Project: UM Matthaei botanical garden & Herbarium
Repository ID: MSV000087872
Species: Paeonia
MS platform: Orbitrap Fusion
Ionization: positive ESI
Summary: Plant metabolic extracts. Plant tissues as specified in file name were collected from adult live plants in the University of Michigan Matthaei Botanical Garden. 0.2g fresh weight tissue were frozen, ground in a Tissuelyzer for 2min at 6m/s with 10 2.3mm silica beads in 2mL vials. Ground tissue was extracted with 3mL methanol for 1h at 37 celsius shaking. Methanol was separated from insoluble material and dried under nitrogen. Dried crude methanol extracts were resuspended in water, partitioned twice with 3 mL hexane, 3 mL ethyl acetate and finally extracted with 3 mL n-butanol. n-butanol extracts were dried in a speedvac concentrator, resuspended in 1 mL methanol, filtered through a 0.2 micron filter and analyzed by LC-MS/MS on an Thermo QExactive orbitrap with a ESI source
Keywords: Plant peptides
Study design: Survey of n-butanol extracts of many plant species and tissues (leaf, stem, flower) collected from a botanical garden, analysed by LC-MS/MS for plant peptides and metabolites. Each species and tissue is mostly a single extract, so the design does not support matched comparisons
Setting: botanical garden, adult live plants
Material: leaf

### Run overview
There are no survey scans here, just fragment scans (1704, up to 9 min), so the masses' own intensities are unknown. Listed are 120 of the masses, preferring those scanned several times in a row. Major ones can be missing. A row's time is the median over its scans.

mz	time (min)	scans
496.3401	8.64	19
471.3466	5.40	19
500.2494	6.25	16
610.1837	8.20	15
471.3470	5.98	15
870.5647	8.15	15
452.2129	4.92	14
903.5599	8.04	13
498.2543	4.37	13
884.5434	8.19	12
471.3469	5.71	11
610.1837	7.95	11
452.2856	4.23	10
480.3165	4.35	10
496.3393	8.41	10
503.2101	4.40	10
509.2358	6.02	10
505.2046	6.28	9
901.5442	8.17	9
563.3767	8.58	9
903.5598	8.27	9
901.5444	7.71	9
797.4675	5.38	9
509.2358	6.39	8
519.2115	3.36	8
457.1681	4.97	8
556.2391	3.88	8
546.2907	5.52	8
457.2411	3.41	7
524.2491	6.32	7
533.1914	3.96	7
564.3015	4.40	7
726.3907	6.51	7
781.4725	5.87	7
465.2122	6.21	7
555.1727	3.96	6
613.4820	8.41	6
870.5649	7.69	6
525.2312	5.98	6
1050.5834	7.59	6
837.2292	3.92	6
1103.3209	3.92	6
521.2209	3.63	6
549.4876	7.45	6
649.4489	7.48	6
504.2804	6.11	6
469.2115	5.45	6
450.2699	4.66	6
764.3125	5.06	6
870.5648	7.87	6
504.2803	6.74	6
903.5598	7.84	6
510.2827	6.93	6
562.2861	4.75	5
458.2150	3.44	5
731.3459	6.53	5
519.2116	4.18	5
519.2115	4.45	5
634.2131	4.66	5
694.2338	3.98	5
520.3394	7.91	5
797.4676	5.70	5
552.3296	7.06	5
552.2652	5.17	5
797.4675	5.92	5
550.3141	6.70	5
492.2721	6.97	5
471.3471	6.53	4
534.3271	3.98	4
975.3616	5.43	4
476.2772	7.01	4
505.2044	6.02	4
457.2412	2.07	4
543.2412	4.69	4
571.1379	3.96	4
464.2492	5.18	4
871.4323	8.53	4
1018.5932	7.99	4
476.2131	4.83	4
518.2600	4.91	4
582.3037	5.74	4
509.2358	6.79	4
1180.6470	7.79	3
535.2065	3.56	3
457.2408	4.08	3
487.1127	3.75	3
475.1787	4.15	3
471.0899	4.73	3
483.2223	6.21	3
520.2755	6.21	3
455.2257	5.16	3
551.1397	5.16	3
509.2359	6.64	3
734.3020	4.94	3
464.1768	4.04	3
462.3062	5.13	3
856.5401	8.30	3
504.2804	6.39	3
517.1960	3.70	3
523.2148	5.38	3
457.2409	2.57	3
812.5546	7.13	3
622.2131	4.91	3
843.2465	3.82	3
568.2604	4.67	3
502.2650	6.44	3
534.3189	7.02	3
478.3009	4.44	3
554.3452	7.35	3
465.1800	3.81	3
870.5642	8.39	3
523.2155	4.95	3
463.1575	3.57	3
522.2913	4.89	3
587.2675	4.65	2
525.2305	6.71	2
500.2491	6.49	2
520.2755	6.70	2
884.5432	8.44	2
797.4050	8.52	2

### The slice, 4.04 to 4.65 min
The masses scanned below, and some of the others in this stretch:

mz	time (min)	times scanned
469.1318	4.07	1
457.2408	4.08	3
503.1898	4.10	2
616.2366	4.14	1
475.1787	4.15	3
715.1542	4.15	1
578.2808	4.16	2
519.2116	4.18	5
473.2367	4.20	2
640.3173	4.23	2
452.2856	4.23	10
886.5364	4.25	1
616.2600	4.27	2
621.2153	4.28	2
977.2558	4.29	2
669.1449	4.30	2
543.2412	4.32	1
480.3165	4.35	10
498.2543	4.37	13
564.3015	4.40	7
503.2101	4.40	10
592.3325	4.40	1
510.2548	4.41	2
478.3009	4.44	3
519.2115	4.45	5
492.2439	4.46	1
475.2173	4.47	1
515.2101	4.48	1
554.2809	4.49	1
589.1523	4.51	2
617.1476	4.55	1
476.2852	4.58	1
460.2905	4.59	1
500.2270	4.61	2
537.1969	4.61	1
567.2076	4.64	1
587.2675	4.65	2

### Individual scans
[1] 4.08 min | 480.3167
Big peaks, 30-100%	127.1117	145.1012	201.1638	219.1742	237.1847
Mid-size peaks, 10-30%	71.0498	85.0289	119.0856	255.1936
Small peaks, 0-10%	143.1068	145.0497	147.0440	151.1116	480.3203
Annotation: Ion C23H46NO9+, likely [M+NH4]+ of C23H42O9; structure open. Estimated probability 0.88.
Peak formulas, by exact mass: 71.0498: C4H7O+; 85.0289: C4H5O2+; 119.0856: C9H11+; 127.1117: C8H15O+; 143.1068: C8H15O2+; 145.0497: C6H9O4+; 145.1012: C11H13+; 147.0440: C9H7O2+; 151.1116: C10H15O+; 201.1638: C15H21+; 219.1742: C15H23O+; 237.1847: C15H25O2+; 480.3203: C23H46NO9+ (precursor)

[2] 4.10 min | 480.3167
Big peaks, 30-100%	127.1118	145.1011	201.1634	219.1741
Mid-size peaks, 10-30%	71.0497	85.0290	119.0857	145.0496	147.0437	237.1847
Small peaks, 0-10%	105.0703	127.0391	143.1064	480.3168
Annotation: Composition C23H46NO9+; not identified further. Estimated probability 0.96.
Peak formulas, by exact mass: 71.0497: C4H7O+; 85.0290: C4H5O2+; 105.0703: C8H9+; 119.0857: C9H11+; 127.0391: C6H7O3+; 127.1118: C8H15O+; 143.1064: C8H15O2+; 145.0496: C6H9O4+; 145.1011: C11H13+; 147.0437: C9H7O2+; 201.1634: C15H21+; 219.1741: C15H23O+; 237.1847: C15H25O2+; 480.3168: C23H46NO9+ (precursor)

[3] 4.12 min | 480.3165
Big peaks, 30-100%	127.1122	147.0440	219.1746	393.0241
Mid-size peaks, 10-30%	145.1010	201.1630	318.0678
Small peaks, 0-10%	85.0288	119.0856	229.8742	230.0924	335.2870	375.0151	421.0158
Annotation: Ion C23H46NO9+, likely [M+NH4]+ of C23H42O9; structure open. A better scan would help confirm this. Estimated probability 0.87.
Peak formulas, by exact mass: 85.0288: C4H5O2+; 119.0856: C9H11+; 127.1122: C8H15O+; 145.1010: C11H13+; 147.0440: C9H7O2+; 201.1630: C15H21+; 219.1746: C15H23O+

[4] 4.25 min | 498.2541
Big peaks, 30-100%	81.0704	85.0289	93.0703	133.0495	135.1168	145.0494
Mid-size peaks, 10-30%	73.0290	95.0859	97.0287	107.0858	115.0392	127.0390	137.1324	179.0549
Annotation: Ion C21H40NO12+, likely [M+NH4]+ of C21H36O12; structure open. Estimated probability 0.99.
Peak formulas, by exact mass: 73.0290: C3H5O2+; 81.0704: C6H9+; 85.0289: C4H5O2+; 93.0703: C7H9+; 95.0859: C7H11+; 97.0287: C5H5O2+; 107.0858: C8H11+; 115.0392: C5H7O3+; 127.0390: C6H7O3+; 133.0495: C5H9O4+; 135.1168: C10H15+; 137.1324: C10H17+; 145.0494: C6H9O4+; 179.0549: C6H11O6+

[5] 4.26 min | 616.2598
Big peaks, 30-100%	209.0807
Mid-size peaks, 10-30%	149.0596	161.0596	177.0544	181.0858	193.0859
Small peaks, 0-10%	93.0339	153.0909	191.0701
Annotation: [M+NH4]+ of C28H38O14; a weak lead is COc1cc(C=CCO)cc(OC)c1OC(CO)C(O)c1cc(OC)c(OC2OC(CO)C(O)C(O)C2O)c(OC)c1 or something close to it. Estimated probability 0.52.
Peak formulas, by exact mass: 149.0596: C9H9O2+; 153.0909: C9H13O2+; 161.0596: C10H9O2+; 177.0544: C10H9O3+; 181.0858: C10H13O3+; 191.0701: C11H11O3+; 193.0859: C11H13O3+; 209.0807: C11H13O4+
Candidates for C28H38O14 [M+NH4]+, with the chance of each: COc1cc(C=CCO)cc(OC)c1OC(CO)C(O)c1cc(OC)c(OC2OC(CO)C(O)C(O)C2O)c(OC)c1: 11%; COc1cc(C(O)C(COC2OC(CO)C(O)C(O)C2O)Oc2c(OC)cc(C=CCO)cc2OC)cc(OC)c1O: 9%; COc1cc(C(O)C(CO)Oc2c(OC)cc(C=CCOC3OC(CO)C(O)C(O)C3O)cc2OC)cc(OC)c1O: 4%; COc1cc(C(O)C(COC2C(O)OC(CO)C(O)C2O)Oc2c(OC)cc(C=CCO)cc2OC)cc(OC)c1O: 3%; something else: 73%

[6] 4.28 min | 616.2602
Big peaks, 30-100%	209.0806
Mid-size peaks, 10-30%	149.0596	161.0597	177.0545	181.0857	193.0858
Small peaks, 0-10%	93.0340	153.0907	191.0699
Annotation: [M+NH4]+ of C28H38O14; a weak lead is COc1cc(C=CCO)cc(OC)c1OC(CO)C(O)c1cc(OC)c(OC2OC(CO)C(O)C(O)C2O)c(OC)c1 or something close to it. Estimated probability 0.52.
Peak formulas, by exact mass: 93.0340: C6H5O+; 149.0596: C9H9O2+; 153.0907: C9H13O2+; 161.0597: C10H9O2+; 177.0545: C10H9O3+; 181.0857: C10H13O3+; 191.0699: C11H11O3+; 193.0858: C11H13O3+; 209.0806: C11H13O4+
Candidates for C28H38O14 [M+NH4]+, with the chance of each: COc1cc(C=CCO)cc(OC)c1OC(CO)C(O)c1cc(OC)c(OC2OC(CO)C(O)C(O)C2O)c(OC)c1: 11%; COc1cc(C(O)C(COC2OC(CO)C(O)C(O)C2O)Oc2c(OC)cc(C=CCO)cc2OC)cc(OC)c1O: 9%; COc1cc(C(O)C(CO)Oc2c(OC)cc(C=CCOC3OC(CO)C(O)C(O)C3O)cc2OC)cc(OC)c1O: 4%; COc1cc(C(O)C(COC2C(O)OC(CO)C(O)C2O)Oc2c(OC)cc(C=CCO)cc2OC)cc(OC)c1O: 3%; something else: 73%

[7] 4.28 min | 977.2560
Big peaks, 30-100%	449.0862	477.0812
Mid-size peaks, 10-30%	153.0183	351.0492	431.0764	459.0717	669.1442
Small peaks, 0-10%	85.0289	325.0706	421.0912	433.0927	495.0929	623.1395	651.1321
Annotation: Ion formula probably C44H49O25+. Estimated probability 0.71.
Peak formulas, by exact mass: 153.0183: C7H5O4+; 325.0706: C18H13O6+; 351.0492: C19H11O7+; 421.0912: C23H17O8+; 431.0764: C24H15O8+; 449.0862: C24H17O9+; 459.0717: C25H15O9+; 477.0812: C25H17O10+; 623.1395: C31H27O14+; 669.1442: C32H29O16+

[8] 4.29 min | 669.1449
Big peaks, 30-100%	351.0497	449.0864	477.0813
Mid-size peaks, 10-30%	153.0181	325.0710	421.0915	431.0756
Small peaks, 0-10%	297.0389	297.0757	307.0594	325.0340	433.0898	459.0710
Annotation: Composition C32H29O16+; not identified further. Estimated probability 0.99.
Peak formulas, by exact mass: 153.0181: C7H5O4+; 297.0389: C16H9O6+; 297.0757: C17H13O5+; 325.0340: C17H9O7+; 325.0710: C18H13O6+; 351.0497: C19H11O7+; 421.0915: C23H17O8+; 431.0756: C24H15O8+; 449.0864: C24H17O9+; 459.0710: C25H15O9+; 477.0813: C25H17O10+

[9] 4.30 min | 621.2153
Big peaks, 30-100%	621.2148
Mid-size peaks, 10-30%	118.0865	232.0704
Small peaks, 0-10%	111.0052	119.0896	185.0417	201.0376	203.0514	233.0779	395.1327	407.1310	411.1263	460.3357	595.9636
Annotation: Elutes with scan 5, and together they fit one molecule, C28H38O14, as [M+NH4]+ there and [M+Na]+ here. That would make the ion C28H38NaO14+.
Peak formulas, by exact mass: 111.0052: C3H4NaO3+; 185.0417: C6H10NaO5+; 201.0376: C6H10NaO6+; 232.0704: C11H13NaO4+•; 233.0779: C11H14NaO4+; 395.1327: C17H24NaO9+; 407.1310: C18H24NaO9+; 411.1263: C17H24NaO10+; 621.2148: C28H38NaO14+ (precursor)
Candidates for C28H38O14 [M+Na]+, with the chance of each: COc1cc(C(O)C(COC2C(O)OC(CO)C(O)C2O)Oc2c(OC)cc(C=CCO)cc2OC)cc(OC)c1O: 6%; COc1cc(C(O)C(COC2OC(CO)C(O)C(O)C2O)Oc2c(OC)cc(C=CCO)cc2OC)cc(OC)c1O: 5%; something else: 89%

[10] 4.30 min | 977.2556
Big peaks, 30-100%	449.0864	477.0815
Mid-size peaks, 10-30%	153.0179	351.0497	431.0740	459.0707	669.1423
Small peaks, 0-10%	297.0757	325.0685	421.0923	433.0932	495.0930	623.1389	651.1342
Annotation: Ion formula probably C44H49O25+. Estimated probability 0.71.
Peak formulas, by exact mass: 153.0179: C7H5O4+; 351.0497: C19H11O7+; 421.0923: C23H17O8+; 433.0932: C24H17O8+; 449.0864: C24H17O9+; 459.0707: C25H15O9+; 477.0815: C25H17O10+; 495.0930: C25H19O11+; 623.1389: C31H27O14+; 651.1342: C32H27O15+

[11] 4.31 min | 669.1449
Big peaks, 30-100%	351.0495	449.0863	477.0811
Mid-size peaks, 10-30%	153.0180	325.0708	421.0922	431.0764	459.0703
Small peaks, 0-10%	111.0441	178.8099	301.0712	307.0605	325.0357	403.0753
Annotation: Ion C32H29O16+, likely [M+H]+ of C32H28O16; structure open. Estimated probability 0.89.
Peak formulas, by exact mass: 111.0441: C6H7O2+; 153.0180: C7H5O4+; 301.0712: C16H13O6+; 307.0605: C18H11O5+; 325.0708: C18H13O6+; 351.0495: C19H11O7+; 421.0922: C23H17O8+; 431.0764: C24H15O8+; 449.0863: C24H17O9+; 459.0703: C25H15O9+; 477.0811: C25H17O10+

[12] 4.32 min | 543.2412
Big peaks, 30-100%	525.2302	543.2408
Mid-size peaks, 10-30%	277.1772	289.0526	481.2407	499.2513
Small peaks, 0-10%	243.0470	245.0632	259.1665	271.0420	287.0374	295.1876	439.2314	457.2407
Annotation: Ion C24H40NaO12+, likely [M+Na]+ of C24H40O12; structure open. Estimated probability 0.92.
Peak formulas, by exact mass: 243.0470: C8H12NaO7+; 245.0632: C8H14NaO7+; 259.1665: C15H24NaO2+; 271.0420: C9H12NaO8+; 277.1772: C15H26NaO3+; 287.0374: C9H12NaO9+; 289.0526: C9H14NaO9+; 295.1876: C15H28NaO4+; 439.2314: C21H36NaO8+; 457.2407: C21H38NaO9+; 481.2407: C23H38NaO9+; 499.2513: C23H40NaO10+; 525.2302: C24H38NaO11+; 543.2408: C24H40NaO12+ (precursor)

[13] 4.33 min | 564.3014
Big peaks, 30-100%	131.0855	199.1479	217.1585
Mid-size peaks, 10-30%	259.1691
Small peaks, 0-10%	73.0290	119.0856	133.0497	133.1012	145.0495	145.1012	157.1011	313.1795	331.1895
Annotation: Ion C26H46NO12+, likely [M+NH4]+ of C26H42O12; structure open. Estimated probability 0.99.
Peak formulas, by exact mass: 73.0290: C3H5O2+; 119.0856: C9H11+; 131.0855: C10H11+; 133.1012: C10H13+; 157.1011: C12H13+; 199.1479: C15H19+; 217.1585: C15H21O+; 259.1691: C17H23O2+

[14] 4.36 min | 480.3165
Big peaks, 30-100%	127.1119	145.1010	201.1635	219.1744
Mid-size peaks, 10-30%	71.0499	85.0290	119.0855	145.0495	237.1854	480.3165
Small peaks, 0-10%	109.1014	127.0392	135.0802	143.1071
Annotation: Ion C23H46NO9+, likely [M+NH4]+ of C23H42O9; structure open. Estimated probability 0.88.
Peak formulas, by exact mass: 71.0499: C4H7O+; 85.0290: C4H5O2+; 109.1014: C8H13+; 119.0855: C9H11+; 127.0392: C6H7O3+; 127.1119: C8H15O+; 135.0802: C9H11O+; 143.1071: C8H15O2+; 145.0495: C6H9O4+; 145.1010: C11H13+; 201.1635: C15H21+; 219.1744: C15H23O+; 237.1854: C15H25O2+; 480.3165: C23H46NO9+ (precursor)

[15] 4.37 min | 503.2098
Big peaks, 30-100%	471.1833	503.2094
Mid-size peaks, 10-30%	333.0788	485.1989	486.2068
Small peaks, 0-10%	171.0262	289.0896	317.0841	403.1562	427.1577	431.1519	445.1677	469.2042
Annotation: Elutes with scan 4, and together they fit one molecule, C21H36O12, as [M+NH4]+ there and [M+Na]+ here. That would make the ion C21H36NaO12+.
Peak formulas, by exact mass: 171.0262: C5H8NaO5+; 317.0841: C11H18NaO9+; 333.0788: C11H18NaO10+; 427.1577: C18H28NaO10+; 431.1519: C17H28NaO11+; 445.1677: C18H30NaO11+; 471.1833: C20H32NaO11+; 485.1989: C21H34NaO11+; 486.2068: C21H35NaO11+•; 503.2094: C21H36NaO12+ (precursor)

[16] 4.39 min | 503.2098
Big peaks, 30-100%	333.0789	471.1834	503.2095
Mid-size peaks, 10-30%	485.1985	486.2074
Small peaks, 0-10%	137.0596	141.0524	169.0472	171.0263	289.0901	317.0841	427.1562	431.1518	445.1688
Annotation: Comes out with scan 4, and the two masses fit one molecule, C21H36O12, as [M+NH4]+ there and [M+Na]+ here. The ion is then C21H36NaO12+.
Peak formulas, by exact mass: 137.0596: C8H9O2+; 141.0524: C5H10NaO3+; 169.0472: C6H10NaO4+; 171.0263: C5H8NaO5+; 289.0901: C10H18NaO8+; 317.0841: C11H18NaO9+; 333.0789: C11H18NaO10+; 431.1518: C17H28NaO11+; 445.1688: C18H30NaO11+; 471.1834: C20H32NaO11+; 485.1985: C21H34NaO11+; 486.2074: C21H35NaO11+•; 503.2095: C21H36NaO12+ (precursor)

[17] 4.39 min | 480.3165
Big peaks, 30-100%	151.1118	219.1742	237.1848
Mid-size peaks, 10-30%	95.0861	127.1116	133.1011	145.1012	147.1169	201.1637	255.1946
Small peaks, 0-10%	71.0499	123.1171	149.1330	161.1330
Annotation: Ion C23H46NO9+, likely [M+NH4]+ of C23H42O9; structure open. Estimated probability 0.84.
Peak formulas, by exact mass: 71.0499: C4H7O+; 95.0861: C7H11+; 123.1171: C9H15+; 127.1116: C8H15O+; 133.1011: C10H13+; 145.1012: C11H13+; 147.1169: C11H15+; 149.1330: C11H17+; 151.1118: C10H15O+; 161.1330: C12H17+; 201.1637: C15H21+; 219.1742: C15H23O+; 237.1848: C15H25O2+

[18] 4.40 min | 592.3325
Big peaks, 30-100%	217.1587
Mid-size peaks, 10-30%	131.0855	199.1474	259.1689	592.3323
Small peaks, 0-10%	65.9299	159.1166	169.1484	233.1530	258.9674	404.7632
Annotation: Ion formula probably C28H50NO12+. Estimated probability 0.50.
Peak formulas, by exact mass: 131.0855: C10H11+; 159.1166: C12H15+; 199.1474: C15H19+; 217.1587: C15H21O+; 233.1530: C15H21O2+; 259.1689: C17H23O2+; 592.3323: C28H50NO12+ (precursor)

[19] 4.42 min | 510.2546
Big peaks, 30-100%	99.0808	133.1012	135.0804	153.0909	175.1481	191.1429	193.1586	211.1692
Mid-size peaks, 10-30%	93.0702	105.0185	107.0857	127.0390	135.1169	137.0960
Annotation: Ion C22H40NO12+, likely [M+NH4]+ of C22H36O12; structure open. Estimated probability 0.97.
Peak formulas, by exact mass: 93.0702: C7H9+; 99.0808: C6H11O+; 105.0185: C3H5O4+; 107.0857: C8H11+; 127.0390: C6H7O3+; 133.1012: C10H13+; 135.0804: C9H11O+; 135.1169: C10H15+; 137.0960: C9H13O+; 153.0909: C9H13O2+; 175.1481: C13H19+; 191.1429: C13H19O+; 193.1586: C13H21O+; 211.1692: C13H23O2+

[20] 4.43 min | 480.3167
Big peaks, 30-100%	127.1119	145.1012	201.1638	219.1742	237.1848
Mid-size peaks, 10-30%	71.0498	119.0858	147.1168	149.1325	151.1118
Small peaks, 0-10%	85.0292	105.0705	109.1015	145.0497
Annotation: Ion C23H46NO9+, likely [M+NH4]+ of C23H42O9; structure open. Estimated probability 0.88.
Peak formulas, by exact mass: 71.0498: C4H7O+; 85.0292: C4H5O2+; 105.0705: C8H9+; 109.1015: C8H13+; 119.0858: C9H11+; 127.1119: C8H15O+; 145.0497: C6H9O4+; 145.1012: C11H13+; 147.1168: C11H15+; 149.1325: C11H17+; 151.1118: C10H15O+; 201.1638: C15H21+; 219.1742: C15H23O+; 237.1848: C15H25O2+

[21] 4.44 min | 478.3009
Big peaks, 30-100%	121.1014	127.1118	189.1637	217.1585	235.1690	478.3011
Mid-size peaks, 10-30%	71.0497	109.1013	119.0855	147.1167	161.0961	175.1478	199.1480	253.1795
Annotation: Ion C23H44NO9+, likely [M+NH4]+ of C23H40O9; structure open. Estimated probability 0.92.
Peak formulas, by exact mass: 71.0497: C4H7O+; 109.1013: C8H13+; 119.0855: C9H11+; 121.1014: C9H13+; 127.1118: C8H15O+; 147.1167: C11H15+; 161.0961: C11H13O+; 175.1478: C13H19+; 189.1637: C14H21+; 199.1480: C15H19+; 217.1585: C15H21O+; 235.1690: C15H23O2+; 253.1795: C15H25O3+; 478.3011: C23H44NO9+ (precursor)

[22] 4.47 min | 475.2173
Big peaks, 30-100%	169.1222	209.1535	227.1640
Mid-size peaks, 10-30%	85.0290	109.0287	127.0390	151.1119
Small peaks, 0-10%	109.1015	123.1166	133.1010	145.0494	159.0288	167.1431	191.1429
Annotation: Composition C22H35O11+; not identified further. Estimated probability 0.93.
Peak formulas, by exact mass: 85.0290: C4H5O2+; 109.0287: C6H5O2+; 109.1015: C8H13+; 123.1166: C9H15+; 127.0390: C6H7O3+; 133.1010: C10H13+; 145.0494: C6H9O4+; 151.1119: C10H15O+; 159.0288: C6H7O5+; 167.1431: C11H19O+; 169.1222: C10H17O2+; 191.1429: C13H19O+; 209.1535: C13H21O2+; 227.1640: C13H23O3+

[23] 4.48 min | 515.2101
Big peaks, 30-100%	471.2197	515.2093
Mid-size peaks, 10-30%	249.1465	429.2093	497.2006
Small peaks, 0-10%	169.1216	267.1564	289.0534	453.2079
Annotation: Appears at about the same time as scan 19, and together they fit one molecule, C22H36O12, as [M+NH4]+ there and [M+Na]+ here. That would make the ion C22H36NaO12+.
Peak formulas, by exact mass: 249.1465: C13H22NaO3+; 267.1564: C13H24NaO4+; 289.0534: C9H14NaO9+; 429.2093: C19H34NaO9+; 471.2197: C21H36NaO10+; 497.2006: C22H34NaO11+; 515.2093: C22H36NaO12+ (precursor)

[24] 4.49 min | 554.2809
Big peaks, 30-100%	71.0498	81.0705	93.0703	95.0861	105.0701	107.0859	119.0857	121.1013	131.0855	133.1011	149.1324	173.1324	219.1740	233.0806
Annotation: Ion C24H44NO13+, likely [M+NH4]+ of C24H40O13; structure open. Estimated probability 0.89.
Peak formulas, by exact mass: 71.0498: C4H7O+; 81.0705: C6H9+; 93.0703: C7H9+; 95.0861: C7H11+; 105.0701: C8H9+; 107.0859: C8H11+; 119.0857: C9H11+; 121.1013: C9H13+; 131.0855: C10H11+; 133.1011: C10H13+; 149.1324: C11H17+; 173.1324: C13H17+; 219.1740: C15H23O+; 233.0806: C13H13O4+

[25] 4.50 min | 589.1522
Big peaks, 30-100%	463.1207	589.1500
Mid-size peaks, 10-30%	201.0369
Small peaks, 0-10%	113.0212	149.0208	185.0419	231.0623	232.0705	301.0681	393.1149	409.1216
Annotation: Ion C26H30NaO14+, likely [M+Na]+ of C26H30O14; structure open. Estimated probability 0.97.
Peak formulas, by exact mass: 113.0212: C3H6NaO3+; 149.0208: C6H6NaO3+; 185.0419: C6H10NaO5+; 201.0369: C6H10NaO6+; 231.0623: C11H12NaO4+; 393.1149: C17H22NaO9+; 463.1207: C20H24NaO11+; 589.1500: C26H30NaO14+ (precursor)

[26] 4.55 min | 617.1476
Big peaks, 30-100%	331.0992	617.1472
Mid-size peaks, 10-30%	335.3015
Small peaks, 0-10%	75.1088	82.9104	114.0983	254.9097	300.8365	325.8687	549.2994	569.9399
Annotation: Composition C27H30NaO15+; not identified further.

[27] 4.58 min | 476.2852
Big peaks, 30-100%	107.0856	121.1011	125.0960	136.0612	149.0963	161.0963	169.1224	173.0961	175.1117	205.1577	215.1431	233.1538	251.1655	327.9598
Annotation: Ion formula probably C23H42NO9+. Estimated probability 0.63.
Peak formulas, by exact mass: 107.0856: C8H11+; 121.1011: C9H13+; 125.0960: C8H13O+; 136.0612: C4H10NO4+; 149.0963: C10H13O+; 161.0963: C11H13O+; 169.1224: C10H17O2+; 173.0961: C12H13O+; 175.1117: C12H15O+; 215.1431: C15H19O+; 233.1538: C15H21O2+

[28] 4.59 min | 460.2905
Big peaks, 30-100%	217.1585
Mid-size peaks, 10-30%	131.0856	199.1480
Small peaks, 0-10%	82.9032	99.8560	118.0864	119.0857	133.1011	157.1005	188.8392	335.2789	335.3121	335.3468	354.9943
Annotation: Ion formula probably C23H42NO8+. Estimated probability 0.84.
Peak formulas, by exact mass: 131.0856: C10H11+; 133.1011: C10H13+; 157.1005: C12H13+; 199.1480: C15H19+; 217.1585: C15H21O+; 335.2789: C18H39O5+

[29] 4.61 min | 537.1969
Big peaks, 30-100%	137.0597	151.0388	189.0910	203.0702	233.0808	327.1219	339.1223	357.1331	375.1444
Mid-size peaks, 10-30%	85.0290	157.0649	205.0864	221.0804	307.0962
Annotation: Ion C26H33O12+, likely [M+H]+ of C26H32O12; structure open. Estimated probability 0.97.
Peak formulas, by exact mass: 85.0290: C4H5O2+; 137.0597: C8H9O2+; 151.0388: C8H7O3+; 157.0649: C11H9O+; 189.0910: C12H13O2+; 203.0702: C12H11O3+; 205.0864: C12H13O3+; 221.0804: C12H13O4+; 233.0808: C13H13O4+; 339.1223: C20H19O5+; 357.1331: C20H21O6+; 375.1444: C20H23O7+
Candidates for C26H32O12 [M+H]+, with the chance of each: 1-Hydroxypinoresinol 1-O-glucoside, COc1cc(C2OCC3(OC4OC(CO)C(O)C(O)C4O)C(c4ccc(O)c(OC)c4)OCC23)ccc1O: 22%; COc1cc(C2OCC(C(=O)c3ccc(OC4OC(CO)C(O)C(O)C4O)c(OC)c3)C2CO)ccc1O: 7%; something else: 71%

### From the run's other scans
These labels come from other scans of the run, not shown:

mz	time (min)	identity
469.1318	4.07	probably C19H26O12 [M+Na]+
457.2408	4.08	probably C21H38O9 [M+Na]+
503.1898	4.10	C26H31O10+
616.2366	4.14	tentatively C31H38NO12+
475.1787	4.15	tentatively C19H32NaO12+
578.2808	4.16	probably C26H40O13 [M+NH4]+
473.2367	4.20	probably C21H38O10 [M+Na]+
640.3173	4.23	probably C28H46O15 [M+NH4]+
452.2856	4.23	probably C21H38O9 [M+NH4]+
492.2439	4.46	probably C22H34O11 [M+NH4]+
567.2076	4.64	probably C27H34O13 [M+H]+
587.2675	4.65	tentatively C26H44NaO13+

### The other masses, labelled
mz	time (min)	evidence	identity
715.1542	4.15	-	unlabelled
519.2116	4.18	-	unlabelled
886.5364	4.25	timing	probably [2M+NH4]+ of the molecule that gives 452.2856 (C21H38O9)
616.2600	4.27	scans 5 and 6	tentatively COc1cc(C=CCO)cc(OC)c1OC(CO)C(O)c1cc(OC)c(OC2OC(CO)C(O)C(O)C2O)c(OC)c1 or an isomer, C28H38O14 [M+NH4]+
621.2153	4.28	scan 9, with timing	probably [M+Na]+ of the molecule that gives 616.2600 (C28H38O14)
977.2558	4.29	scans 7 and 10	tentatively C44H49O25+
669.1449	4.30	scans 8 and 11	probably C32H28O16 [M+H]+
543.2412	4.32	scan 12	probably C24H40O12 [M+Na]+
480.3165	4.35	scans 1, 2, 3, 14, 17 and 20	probably C23H42O9 [M+NH4]+
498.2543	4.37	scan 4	probably C21H36O12 [M+NH4]+
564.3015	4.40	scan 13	probably C26H42O12 [M+NH4]+
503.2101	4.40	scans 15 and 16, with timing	probably [M+Na]+ of the molecule that gives 498.2543 (C21H36O12)
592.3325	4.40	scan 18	tentatively C28H50NO12+
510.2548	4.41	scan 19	probably C22H36O12 [M+NH4]+
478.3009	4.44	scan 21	probably C23H40O9 [M+NH4]+
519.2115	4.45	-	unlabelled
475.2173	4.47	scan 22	C22H35O11+
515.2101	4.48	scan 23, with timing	probably [M+Na]+ of the molecule that gives 510.2548 (C22H36O12)
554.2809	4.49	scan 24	probably C24H40O13 [M+NH4]+
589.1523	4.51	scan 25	probably C26H30O14 [M+Na]+
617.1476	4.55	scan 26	probably C27H30NaO15+
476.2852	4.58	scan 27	tentatively C23H42NO9+
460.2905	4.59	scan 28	tentatively C23H42NO8+
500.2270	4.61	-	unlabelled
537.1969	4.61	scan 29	probably C26H32O12 [M+H]+

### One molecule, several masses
- At 4.23 min, 2 masses probably come from one molecule, C21H38O9: 452.2856 [M+NH4]+ and 886.5364 [2M+NH4]+.
- At 4.27 min, 2 masses probably come from one molecule, tentatively COc1cc(C=CCO)cc(OC)c1OC(CO)C(O)c1cc(OC)c(OC2OC(CO)C(O)C(O)C2O)c(OC)c1 or an isomer (C28H38O14): 616.2600 [M+NH4]+ and 621.2153 [M+Na]+.
- At 4.37 min, 2 masses probably come from one molecule, C21H36O12: 498.2543 [M+NH4]+ and 503.2101 [M+Na]+.
- At 4.41 min, 2 masses probably come from one molecule, C22H36O12: 510.2548 [M+NH4]+ and 515.2101 [M+Na]+.